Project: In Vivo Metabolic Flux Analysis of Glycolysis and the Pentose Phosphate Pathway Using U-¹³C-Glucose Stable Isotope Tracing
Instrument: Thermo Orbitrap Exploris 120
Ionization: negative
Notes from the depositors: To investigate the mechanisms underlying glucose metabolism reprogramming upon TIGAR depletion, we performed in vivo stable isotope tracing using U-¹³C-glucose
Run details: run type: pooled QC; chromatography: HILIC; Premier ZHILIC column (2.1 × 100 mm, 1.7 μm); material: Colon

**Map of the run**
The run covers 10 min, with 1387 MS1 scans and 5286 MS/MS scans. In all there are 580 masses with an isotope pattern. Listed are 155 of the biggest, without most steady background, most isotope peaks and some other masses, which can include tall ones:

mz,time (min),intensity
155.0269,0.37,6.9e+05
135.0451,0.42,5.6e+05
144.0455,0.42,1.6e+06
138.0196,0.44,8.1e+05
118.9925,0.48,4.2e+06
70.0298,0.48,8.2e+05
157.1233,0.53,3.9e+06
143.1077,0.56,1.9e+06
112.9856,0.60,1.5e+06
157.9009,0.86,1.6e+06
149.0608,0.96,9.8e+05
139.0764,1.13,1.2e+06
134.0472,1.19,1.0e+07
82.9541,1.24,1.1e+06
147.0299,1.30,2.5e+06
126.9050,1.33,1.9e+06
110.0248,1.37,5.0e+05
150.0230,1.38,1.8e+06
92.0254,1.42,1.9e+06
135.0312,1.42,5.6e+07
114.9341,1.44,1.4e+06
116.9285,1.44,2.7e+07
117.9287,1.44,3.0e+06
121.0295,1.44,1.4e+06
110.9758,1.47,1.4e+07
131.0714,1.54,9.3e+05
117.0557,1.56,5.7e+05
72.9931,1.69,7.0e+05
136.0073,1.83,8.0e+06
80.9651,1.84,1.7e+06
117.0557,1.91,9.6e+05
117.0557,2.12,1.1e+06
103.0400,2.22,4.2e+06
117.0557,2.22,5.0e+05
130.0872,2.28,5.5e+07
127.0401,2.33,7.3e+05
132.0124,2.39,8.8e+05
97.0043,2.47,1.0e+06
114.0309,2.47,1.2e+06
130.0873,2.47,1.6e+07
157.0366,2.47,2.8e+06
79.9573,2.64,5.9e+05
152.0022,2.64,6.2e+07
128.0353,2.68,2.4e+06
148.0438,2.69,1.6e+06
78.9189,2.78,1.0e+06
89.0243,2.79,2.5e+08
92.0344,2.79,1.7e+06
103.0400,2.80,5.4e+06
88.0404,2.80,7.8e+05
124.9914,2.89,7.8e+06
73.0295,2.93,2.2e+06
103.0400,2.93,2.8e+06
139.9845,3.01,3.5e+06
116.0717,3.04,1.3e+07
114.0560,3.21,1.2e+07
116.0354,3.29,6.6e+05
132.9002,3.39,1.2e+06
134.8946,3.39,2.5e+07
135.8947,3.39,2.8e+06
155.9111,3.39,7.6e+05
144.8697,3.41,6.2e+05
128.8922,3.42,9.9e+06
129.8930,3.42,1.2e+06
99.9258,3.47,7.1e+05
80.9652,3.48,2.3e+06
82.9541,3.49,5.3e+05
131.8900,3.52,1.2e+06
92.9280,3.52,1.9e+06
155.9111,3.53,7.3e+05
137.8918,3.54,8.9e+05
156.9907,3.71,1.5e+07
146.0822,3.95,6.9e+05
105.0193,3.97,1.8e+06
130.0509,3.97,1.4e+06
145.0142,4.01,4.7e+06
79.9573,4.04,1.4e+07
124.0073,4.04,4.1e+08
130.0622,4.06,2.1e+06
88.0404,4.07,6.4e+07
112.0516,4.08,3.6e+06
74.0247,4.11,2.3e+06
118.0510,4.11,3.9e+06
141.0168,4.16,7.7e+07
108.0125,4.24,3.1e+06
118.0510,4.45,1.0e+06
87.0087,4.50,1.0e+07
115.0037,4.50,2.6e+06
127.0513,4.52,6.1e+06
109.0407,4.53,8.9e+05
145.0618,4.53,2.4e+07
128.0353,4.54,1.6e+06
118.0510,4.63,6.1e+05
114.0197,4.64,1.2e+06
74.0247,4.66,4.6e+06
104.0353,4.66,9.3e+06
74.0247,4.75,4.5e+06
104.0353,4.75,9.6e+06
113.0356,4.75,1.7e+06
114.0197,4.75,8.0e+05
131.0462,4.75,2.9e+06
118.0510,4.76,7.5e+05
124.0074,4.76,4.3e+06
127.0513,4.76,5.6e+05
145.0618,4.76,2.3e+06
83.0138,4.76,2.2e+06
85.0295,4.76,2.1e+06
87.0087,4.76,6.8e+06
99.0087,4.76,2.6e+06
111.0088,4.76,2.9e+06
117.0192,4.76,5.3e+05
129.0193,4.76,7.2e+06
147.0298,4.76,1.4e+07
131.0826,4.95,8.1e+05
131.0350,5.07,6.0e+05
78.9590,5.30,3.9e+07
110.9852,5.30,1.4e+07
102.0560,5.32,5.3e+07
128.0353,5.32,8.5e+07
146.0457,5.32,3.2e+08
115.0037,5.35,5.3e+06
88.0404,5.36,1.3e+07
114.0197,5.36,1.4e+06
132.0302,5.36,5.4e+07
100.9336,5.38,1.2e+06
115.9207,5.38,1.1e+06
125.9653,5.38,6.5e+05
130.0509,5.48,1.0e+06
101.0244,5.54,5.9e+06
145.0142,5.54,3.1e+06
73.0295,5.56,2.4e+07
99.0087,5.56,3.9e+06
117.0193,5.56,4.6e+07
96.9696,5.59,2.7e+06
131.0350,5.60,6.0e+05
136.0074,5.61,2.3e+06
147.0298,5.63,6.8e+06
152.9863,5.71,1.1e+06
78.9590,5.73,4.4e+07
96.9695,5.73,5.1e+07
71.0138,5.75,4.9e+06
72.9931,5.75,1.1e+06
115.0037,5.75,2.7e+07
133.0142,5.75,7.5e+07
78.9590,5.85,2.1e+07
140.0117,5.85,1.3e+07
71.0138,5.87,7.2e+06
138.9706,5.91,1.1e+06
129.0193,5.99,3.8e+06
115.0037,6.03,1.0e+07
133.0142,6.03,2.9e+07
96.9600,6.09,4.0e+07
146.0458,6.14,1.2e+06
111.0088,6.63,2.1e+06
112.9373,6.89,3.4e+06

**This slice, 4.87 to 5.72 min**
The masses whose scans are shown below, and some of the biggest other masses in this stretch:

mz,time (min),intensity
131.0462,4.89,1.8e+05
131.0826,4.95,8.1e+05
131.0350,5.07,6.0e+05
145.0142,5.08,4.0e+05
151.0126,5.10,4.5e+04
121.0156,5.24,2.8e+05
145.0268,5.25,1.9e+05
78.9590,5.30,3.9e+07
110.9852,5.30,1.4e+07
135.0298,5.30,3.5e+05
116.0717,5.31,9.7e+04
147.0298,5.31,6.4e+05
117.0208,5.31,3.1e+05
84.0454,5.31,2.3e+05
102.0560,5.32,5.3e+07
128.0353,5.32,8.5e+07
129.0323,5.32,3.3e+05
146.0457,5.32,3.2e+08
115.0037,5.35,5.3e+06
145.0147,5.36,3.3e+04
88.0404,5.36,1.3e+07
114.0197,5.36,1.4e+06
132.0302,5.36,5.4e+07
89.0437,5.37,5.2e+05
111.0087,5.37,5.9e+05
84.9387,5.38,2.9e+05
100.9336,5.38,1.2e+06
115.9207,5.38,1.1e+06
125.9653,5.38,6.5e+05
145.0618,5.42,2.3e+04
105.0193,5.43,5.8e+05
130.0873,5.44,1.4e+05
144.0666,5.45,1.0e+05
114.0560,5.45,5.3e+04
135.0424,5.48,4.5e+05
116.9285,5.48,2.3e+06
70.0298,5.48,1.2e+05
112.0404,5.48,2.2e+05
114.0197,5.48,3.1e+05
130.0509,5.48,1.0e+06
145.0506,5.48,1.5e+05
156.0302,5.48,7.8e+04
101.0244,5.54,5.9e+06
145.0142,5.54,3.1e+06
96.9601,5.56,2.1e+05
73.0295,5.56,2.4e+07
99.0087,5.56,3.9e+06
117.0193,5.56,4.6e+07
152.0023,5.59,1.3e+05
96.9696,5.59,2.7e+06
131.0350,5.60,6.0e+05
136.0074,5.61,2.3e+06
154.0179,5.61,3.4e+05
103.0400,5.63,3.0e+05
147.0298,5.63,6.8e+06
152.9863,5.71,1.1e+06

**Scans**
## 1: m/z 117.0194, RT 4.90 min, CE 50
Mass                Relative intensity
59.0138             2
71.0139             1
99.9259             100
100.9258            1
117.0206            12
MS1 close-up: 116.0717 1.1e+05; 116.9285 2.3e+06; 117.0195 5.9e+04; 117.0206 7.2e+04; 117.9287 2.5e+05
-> Ion formula C4H5O4-; adduct and structure open. The spectrum may be mixed.

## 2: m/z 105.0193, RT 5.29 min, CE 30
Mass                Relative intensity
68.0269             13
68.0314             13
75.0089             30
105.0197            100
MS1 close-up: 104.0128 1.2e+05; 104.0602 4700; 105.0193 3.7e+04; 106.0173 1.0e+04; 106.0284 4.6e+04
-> Ion formula C3H5O4-; adduct and structure open. Estimated probability 1.00.
Peak assignments:
- 75.0089 C2H3O3- (loss of CH2O)
- 105.0197 C3H5O4- (precursor)

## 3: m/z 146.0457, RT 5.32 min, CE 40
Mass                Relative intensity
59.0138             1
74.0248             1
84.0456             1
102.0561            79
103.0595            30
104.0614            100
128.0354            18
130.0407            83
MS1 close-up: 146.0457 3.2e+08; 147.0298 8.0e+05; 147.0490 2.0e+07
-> Ion formula C5H8NO4-; adduct and structure open. Some main peaks are unassigned, so the spectrum may be mixed.

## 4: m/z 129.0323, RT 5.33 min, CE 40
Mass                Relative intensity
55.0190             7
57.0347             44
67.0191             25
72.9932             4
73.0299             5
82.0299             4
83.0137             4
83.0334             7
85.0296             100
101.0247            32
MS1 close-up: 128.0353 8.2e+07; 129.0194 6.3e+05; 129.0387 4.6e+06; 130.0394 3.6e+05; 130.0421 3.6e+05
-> Small ions: 101.0247 C4H5O3-, 85.0296 C4H5O2-, 67.0191 C4H3O-, 57.0347 C3H5O-, 55.0190 C3H3O-. The spectrum may be mixed.

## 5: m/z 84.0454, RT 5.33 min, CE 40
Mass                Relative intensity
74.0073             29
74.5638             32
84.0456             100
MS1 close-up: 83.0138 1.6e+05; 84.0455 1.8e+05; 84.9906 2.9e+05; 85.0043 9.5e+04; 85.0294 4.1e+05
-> Ion formula C4H6NO-; adduct and structure open. May be an in-source fragment.

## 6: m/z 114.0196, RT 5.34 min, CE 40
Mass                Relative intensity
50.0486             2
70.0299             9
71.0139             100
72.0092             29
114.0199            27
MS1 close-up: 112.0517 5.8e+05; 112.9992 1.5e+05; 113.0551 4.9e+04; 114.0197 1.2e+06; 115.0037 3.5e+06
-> C4H4NO3-; most likely C4H5NO3 as [M-H]-. No structure assigned. Estimated probability 0.98.
Ranked candidates for C4H5NO3 [M-H]-:
- 4-oxoazetidine-2-carboxylic acid, O=C1CC(C(=O)O)N1, p=45%
- 1H-pyrrole-2,3,5-triol, Oc1cc(O)c(O)[nH]1, p=7%
- something else, p=48%
Peak assignments:
- 70.0299 C3H4NO- (loss of CO2)
- 71.0139 C3H3O2- (loss of HNCO)
- 72.0092 C2H2NO2- (loss of C2H2O)
- 114.0199 C4H4NO3- (precursor)

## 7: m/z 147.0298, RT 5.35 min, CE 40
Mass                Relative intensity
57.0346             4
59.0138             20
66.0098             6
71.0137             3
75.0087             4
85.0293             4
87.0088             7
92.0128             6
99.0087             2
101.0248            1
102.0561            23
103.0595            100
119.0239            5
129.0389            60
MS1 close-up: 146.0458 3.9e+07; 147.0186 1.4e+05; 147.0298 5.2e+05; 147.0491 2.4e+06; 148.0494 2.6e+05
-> Ion formula C5H7O5-; adduct and structure open. Some main peaks are unassigned, so the spectrum may be mixed. The spectrum may be mixed.

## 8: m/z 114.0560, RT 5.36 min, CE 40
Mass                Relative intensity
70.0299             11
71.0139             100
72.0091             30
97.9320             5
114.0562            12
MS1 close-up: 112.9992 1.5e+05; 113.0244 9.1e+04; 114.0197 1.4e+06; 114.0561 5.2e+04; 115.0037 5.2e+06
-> C5H8NO2-; most likely C5H9NO2 as [M-H]-. No structure assigned. Estimated probability 0.99. Class: Carboxylic acids and derivatives.
Ranked candidates for C5H9NO2 [M-H]-:
- 4-methylazetidine-2-carboxylic acid, CC1CC(C(=O)O)N1, p=9%
- Allylglycine, C=CCC(N)C(=O)O, p=4%
- something else, p=87%
Peak assignments:
- 70.0299 C3H4NO- (loss of C2H4O)
- 71.0139 C3H3O2- (loss of C2H5N)
- 72.0091 C2H2NO2- (loss of C3H6)
- 114.0562 C5H8NO2- (precursor)

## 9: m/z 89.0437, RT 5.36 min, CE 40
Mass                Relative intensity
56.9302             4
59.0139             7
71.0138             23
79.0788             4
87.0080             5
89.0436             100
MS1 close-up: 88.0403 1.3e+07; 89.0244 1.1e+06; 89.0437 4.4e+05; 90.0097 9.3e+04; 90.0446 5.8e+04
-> Not annotated. The spectrum may be mixed.

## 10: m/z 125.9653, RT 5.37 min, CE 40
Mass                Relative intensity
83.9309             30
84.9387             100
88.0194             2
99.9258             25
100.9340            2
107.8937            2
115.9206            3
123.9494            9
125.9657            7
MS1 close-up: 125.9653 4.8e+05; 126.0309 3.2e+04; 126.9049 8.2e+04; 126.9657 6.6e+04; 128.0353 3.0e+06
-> Likely inorganic or metal-containing ion. Estimated probability 0.80.

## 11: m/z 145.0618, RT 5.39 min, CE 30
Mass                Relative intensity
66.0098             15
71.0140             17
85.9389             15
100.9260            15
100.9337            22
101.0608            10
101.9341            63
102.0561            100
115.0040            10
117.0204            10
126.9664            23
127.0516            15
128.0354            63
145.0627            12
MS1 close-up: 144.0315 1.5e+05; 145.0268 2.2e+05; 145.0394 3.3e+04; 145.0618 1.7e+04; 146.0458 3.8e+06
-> C5H9N2O3-; most likely C5H10N2O3 as [M-H]-. No structure assigned. Estimated probability 0.91.
Ranked candidates for C5H10N2O3 [M-H]-:
- Glutamine, NC(=O)CCC(N)C(=O)O, p=11%
- 4-Ureido-butyric acid, NC(=O)NCCCC(=O)O, p=3%
- something else, p=86%
Peak assignments:
- 71.0140 C3H3O2- (loss of C2H6N2O)
- 102.0561 C4H8NO2- (loss of HNCO)
- 127.0516 C5H7N2O2- (loss of H2O)
- 128.0354 C5H6NO3- (loss of NH3)
- 145.0627 C5H9N2O3- (precursor)

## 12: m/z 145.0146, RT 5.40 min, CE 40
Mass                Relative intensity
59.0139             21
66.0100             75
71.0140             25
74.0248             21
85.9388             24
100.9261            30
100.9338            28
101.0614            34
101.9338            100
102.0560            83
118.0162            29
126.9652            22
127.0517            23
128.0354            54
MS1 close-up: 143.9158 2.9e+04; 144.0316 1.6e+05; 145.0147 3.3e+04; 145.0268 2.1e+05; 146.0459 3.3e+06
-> Ion formula probably C5H5O5-. This scan alone may not settle the call. The spectrum may be mixed.

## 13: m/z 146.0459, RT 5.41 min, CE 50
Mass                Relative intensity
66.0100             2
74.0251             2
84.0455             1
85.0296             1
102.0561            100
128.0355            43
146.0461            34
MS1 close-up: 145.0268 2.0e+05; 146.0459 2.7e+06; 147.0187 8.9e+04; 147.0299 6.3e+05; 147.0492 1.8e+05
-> Best structure, with high confidence: glutamic acid, NC(CCC(=O)O)C(=O)O (C5H9NO4, [M-H]-). Estimated probability 0.96.
Ranked candidates for C5H9NO4 [M-H]-:
- glutamic acid, NC(CCC(=O)O)C(=O)O, p=96%
- something else, p=4%
Peak assignments:
- 102.0561 C4H8NO2- (loss of CO2)
- 128.0355 C5H6NO3- (loss of H2O)
- 146.0461 C5H8NO4- (precursor)

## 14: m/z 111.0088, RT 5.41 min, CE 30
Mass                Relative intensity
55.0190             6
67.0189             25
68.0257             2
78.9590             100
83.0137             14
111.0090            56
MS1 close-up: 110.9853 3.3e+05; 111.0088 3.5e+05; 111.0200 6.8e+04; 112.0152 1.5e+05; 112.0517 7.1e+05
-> C5H3O3-; most likely C5H4O3 as [M-H]-. No structure assigned. The spectrum may be mixed.

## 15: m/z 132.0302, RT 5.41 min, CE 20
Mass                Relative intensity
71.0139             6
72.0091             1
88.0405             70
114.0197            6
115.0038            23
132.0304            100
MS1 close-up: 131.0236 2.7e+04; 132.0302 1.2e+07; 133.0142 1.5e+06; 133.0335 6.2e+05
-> Best structure, with high confidence: Aspartic acid, NC(CC(=O)O)C(=O)O (C4H7NO4, [M-H]-). Estimated probability 0.97.
Ranked candidates for C4H7NO4 [M-H]-:
- Aspartic acid, NC(CC(=O)O)C(=O)O, p=97%
- something else, p=3%
Peak assignments:
- 71.0139 C3H3O2- (loss of CH3NO2)
- 88.0405 C3H6NO2- (loss of CO2)
- 114.0197 C4H4NO3- (loss of H2O)
- 115.0038 C4H3O4- (loss of NH3)
- 132.0304 C4H6NO4- (precursor)

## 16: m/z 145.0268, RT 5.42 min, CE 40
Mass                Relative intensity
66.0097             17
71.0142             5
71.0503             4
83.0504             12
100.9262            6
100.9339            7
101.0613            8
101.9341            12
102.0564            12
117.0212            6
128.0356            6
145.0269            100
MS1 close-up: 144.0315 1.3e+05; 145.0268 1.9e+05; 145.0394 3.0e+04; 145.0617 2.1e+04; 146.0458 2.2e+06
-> Ion formula C5HN6-; adduct and structure open. This scan alone may not settle the call.

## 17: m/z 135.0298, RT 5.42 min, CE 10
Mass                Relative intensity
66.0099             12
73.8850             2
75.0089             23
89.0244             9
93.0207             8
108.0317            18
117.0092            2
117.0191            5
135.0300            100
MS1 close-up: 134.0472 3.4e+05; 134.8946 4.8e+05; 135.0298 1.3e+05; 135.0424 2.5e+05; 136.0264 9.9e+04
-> Ion formula C4H7O5-; adduct and structure open. The spectrum may be mixed.

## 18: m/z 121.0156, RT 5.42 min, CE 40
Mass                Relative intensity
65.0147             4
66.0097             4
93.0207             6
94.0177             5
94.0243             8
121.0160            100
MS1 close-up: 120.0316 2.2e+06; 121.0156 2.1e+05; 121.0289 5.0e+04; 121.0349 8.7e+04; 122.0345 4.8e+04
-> Ion formula probably C4HN4O-. Estimated probability 0.73.
Peak assignments:
- 65.0147 C3HN2- (loss of CN2O)
- 121.0160 C4HN4O- (precursor)

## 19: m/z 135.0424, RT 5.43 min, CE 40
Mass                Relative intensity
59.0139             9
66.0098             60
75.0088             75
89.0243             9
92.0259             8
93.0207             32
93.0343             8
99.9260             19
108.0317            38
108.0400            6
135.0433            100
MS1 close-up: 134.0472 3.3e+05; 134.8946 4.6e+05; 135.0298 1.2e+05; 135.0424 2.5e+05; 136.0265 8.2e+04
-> C4H3N6-; most likely C4H4N6 as [M-H]-. No structure assigned. The spectrum may be mixed.

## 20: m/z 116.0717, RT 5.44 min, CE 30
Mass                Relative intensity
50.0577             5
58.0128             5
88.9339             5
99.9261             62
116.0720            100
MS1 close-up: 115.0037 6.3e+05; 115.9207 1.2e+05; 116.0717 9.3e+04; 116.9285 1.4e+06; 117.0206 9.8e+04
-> Ion formula probably C5H10NO2-. The spectrum may be mixed.

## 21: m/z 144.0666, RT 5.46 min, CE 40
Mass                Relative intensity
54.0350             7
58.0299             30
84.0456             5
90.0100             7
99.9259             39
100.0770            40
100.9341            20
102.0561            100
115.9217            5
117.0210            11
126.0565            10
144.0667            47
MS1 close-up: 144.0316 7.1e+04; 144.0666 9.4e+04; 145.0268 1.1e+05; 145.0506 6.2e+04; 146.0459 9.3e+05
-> Likely 4-acetamidobutanoate, CC(=O)NCCCC(=O)O (C6H11NO3, [M-H]-). Estimated probability 0.85. The spectrum may be mixed.
Ranked candidates for C6H11NO3 [M-H]-:
- 4-acetamidobutanoate, CC(=O)NCCCC(=O)O, p=85%
- something else, p=15%
Peak assignments:
- 54.0350 C3H4N- (loss of C3H6O3)
- 58.0299 C2H4NO- (loss of C4H6O2)
- 84.0456 C4H6NO- from *CCNC(C)=O
- 100.0770 C5H10NO- (loss of CO2)
- 102.0561 C4H8NO2- (loss of C2H2O)
- 126.0565 C6H8NO2- (loss of H2O)
- 144.0667 C6H10NO3- (precursor)

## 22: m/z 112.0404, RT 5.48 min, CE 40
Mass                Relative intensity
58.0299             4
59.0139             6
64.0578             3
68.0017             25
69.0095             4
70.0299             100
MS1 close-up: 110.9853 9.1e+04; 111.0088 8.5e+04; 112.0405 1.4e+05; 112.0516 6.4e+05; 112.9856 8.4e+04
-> C5H6NO2-; most likely C5H7NO2 as [M-H]-. No structure assigned. Estimated probability 0.91.
Ranked candidates for C5H7NO2 [M-H]-:
- N-(1-hydroxyethenyl)prop-2-enamide, C=CC(=O)NC(=C)O, p=35%
- Glutarimide, O=C1CCCC(=O)N1, p=14%
- something else, p=51%
Peak assignments:
- 59.0139 C2H3O2- (loss of C3H3N)
- 70.0299 C3H4NO- (loss of C2H2O)

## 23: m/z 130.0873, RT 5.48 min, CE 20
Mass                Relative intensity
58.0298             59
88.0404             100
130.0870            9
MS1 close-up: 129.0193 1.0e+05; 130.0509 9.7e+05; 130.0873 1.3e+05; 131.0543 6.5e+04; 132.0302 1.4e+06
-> Ion formula C6H12NO2-; adduct and structure open. Estimated probability 1.00.
Peak assignments:
- 58.0298 C2H4NO- (loss of C4H8O)
- 88.0404 C3H6NO2- (loss of C3H6)
- 130.0870 C6H12NO2- (precursor)

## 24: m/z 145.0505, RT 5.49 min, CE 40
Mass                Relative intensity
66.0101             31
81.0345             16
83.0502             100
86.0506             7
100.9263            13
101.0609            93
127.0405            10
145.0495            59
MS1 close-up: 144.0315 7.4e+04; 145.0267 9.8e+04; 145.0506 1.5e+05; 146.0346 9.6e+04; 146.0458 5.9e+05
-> Ion formula C6H9O4-; adduct and structure open. Estimated probability 1.00. Class: Fatty Acyls.
Peak assignments:
- 81.0345 C5H5O- (loss of CH2O2 + H2O)
- 83.0502 C5H7O- (loss of CH2O3)
- 101.0609 C5H9O2- (loss of CO2)
- 127.0405 C6H7O3- (loss of H2O)
- 145.0495 C6H9O4- (precursor)

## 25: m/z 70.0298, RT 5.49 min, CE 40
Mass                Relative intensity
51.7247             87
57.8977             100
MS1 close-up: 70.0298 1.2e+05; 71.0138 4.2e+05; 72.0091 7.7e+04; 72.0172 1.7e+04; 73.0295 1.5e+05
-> Ion formula probably C3H4NO-. Another ion of the same compound would help confirm this. Some main peaks are unassigned, so the spectrum may be mixed.

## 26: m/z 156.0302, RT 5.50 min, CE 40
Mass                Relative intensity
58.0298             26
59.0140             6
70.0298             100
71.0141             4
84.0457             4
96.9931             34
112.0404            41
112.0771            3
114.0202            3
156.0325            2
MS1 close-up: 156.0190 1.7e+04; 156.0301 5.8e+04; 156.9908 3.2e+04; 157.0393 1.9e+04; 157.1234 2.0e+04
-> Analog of Alaremycin 2 (CC(=O)NC(C)C(=O)CCC(=O)O); mass difference -30.0470, -C2H6. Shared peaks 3, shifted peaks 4. Formula C6H7NO4, [M-H]-. The link is tentative.
Peak assignments:
- 58.0298 C2H4NO- (loss of C4H2O3)
- 59.0140 C2H3O2- (loss of C4H3NO2)
- 70.0298 C3H4NO- (loss of C3H2O3)
- 84.0457 C4H6NO- (loss of C2O3)
- 96.9931 C4HO3- (loss of C2H5NO)
- 112.0404 C5H6NO2- (loss of CO2)
- 114.0202 C4H4NO3- (loss of C2H2O)

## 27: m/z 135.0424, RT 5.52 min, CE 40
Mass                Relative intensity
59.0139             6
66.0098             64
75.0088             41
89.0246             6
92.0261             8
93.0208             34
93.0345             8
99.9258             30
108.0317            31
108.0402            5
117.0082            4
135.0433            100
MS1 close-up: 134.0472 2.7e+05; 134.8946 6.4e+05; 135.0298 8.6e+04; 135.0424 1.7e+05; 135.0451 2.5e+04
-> C4H3N6-; most likely C4H4N6 as [M-H]-. No structure assigned. Estimated probability 0.72. The spectrum may be mixed.

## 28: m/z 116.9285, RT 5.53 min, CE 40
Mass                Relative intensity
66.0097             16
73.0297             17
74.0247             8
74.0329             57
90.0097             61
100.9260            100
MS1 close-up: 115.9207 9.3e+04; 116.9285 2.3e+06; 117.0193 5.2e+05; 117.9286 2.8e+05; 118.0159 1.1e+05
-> No annotation.

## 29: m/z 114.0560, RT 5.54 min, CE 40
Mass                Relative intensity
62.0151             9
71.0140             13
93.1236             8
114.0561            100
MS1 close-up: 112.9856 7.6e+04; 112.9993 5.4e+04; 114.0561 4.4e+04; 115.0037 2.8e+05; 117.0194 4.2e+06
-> C5H8NO2-; most likely C5H9NO2 as [M-H]-. No structure assigned.

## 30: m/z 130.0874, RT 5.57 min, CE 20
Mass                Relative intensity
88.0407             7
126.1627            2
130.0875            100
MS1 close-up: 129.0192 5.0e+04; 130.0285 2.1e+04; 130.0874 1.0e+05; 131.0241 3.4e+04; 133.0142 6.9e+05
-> Ion formula C6H12NO2-; adduct and structure open. This scan alone may not settle the call. Estimated probability 0.98.
Peak assignments:
- 88.0407 C3H6NO2- (loss of C3H6)
- 130.0875 C6H12NO2- (precursor)

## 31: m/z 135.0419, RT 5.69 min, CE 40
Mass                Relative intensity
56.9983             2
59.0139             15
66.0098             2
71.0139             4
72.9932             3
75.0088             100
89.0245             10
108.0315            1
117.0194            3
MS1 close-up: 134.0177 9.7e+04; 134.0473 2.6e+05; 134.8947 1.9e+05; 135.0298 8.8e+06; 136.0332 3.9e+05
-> Ion formula probably C4H3N6-. The call may need more than this one scan. Some main peaks are unassigned, so the spectrum may be mixed. The spectrum may be mixed.

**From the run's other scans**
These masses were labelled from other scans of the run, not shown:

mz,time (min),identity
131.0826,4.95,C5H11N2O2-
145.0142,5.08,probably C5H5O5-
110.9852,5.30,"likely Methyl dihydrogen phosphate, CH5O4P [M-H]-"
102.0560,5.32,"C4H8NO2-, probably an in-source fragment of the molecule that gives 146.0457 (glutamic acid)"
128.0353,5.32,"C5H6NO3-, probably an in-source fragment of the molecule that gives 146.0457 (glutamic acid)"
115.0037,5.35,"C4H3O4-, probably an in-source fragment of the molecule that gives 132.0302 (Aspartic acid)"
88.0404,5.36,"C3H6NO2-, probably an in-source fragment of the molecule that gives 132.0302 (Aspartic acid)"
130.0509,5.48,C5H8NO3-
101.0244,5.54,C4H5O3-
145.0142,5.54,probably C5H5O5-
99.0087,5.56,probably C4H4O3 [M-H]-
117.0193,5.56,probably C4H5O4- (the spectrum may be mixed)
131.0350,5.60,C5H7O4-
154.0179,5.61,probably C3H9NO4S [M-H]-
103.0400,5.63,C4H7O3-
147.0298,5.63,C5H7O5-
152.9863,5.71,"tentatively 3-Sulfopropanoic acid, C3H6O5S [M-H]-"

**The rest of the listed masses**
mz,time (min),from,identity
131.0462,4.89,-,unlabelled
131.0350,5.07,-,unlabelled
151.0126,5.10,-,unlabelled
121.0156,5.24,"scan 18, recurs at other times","tentatively C4HN4O- (perhaps background, or a peak's tail)"
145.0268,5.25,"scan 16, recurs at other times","probably C5HN6- (perhaps background, or a peak's tail)"
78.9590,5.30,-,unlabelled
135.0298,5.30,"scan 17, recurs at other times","probably C4H7O5- (the spectrum may be mixed) (perhaps background, or a peak's tail)"
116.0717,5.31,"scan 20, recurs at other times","tentatively C5H10NO2- (the spectrum may be mixed) (perhaps background, or a peak's tail)"
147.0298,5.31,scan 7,probably C5H7O5- (the spectrum may be mixed)
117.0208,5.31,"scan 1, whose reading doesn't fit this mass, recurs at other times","unlabelled (perhaps background, or a peak's tail)"
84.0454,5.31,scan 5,probably C4H6NO-
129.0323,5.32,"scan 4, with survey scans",probably an isotope peak of 128.0353
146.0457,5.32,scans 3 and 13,"glutamic acid, C5H9NO4 [M-H]-"
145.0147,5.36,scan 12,tentatively C5H5O5- (the spectrum may be mixed)
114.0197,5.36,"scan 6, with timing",probably [M-H-H2O]- of the molecule that gives 132.0302 (Aspartic acid)
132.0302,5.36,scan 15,"Aspartic acid, C4H7NO4 [M-H]-"
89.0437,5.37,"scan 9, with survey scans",probably an isotope peak of 88.0404
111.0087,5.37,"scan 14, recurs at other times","probably C5H4O3 [M-H]- (the spectrum may be mixed) (perhaps background, or a peak's tail)"
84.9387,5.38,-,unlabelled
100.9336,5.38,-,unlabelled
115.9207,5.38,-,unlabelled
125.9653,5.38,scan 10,probably an inorganic or metal-containing ion
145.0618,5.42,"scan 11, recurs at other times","probably C5H10N2O3 [M-H]- (perhaps background, or a peak's tail)"
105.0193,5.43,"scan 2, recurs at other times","C3H5O4- (perhaps background, or a peak's tail)"
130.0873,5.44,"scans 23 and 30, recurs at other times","C6H12NO2- (perhaps background, or a peak's tail)"
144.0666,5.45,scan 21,"likely 4-acetamidobutanoate, C6H11NO3 [M-H]- (the spectrum may be mixed)"
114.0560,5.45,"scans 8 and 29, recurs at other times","probably C5H9NO2 [M-H]- (perhaps background, or a peak's tail)"
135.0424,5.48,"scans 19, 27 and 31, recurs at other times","probably C4H4N6 [M-H]- (the spectrum may be mixed) (perhaps background, or a peak's tail)"
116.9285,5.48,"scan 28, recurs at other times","unlabelled (perhaps background, or a peak's tail)"
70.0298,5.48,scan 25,tentatively C3H4NO- (the spectrum may be mixed)
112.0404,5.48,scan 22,probably C5H7NO2 [M-H]-
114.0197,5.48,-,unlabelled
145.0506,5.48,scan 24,C6H9O4-
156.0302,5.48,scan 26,probably C6H7NO4 [M-H]-
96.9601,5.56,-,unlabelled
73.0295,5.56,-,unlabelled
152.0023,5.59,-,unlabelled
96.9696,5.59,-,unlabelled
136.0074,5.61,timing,probably [M-H-H2O]- of the molecule that gives 154.0179 (C3H9NO4S)

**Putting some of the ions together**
- At 5.32 min, 3 masses probably come from one molecule, glutamic acid (C5H9NO4): 146.0457 [M-H]-, 102.0560 fragment and 128.0353 fragment.
- At 5.36 min, 4 masses probably come from one molecule, Aspartic acid (C4H7NO4): 132.0302 [M-H]-, 114.0197 [M-H-H2O]-, 88.0404 fragment and 115.0037 fragment.
- At 5.61 min, 2 masses probably come from one molecule, C3H9NO4S: 154.0179 [M-H]- and 136.0074 [M-H-H2O]-.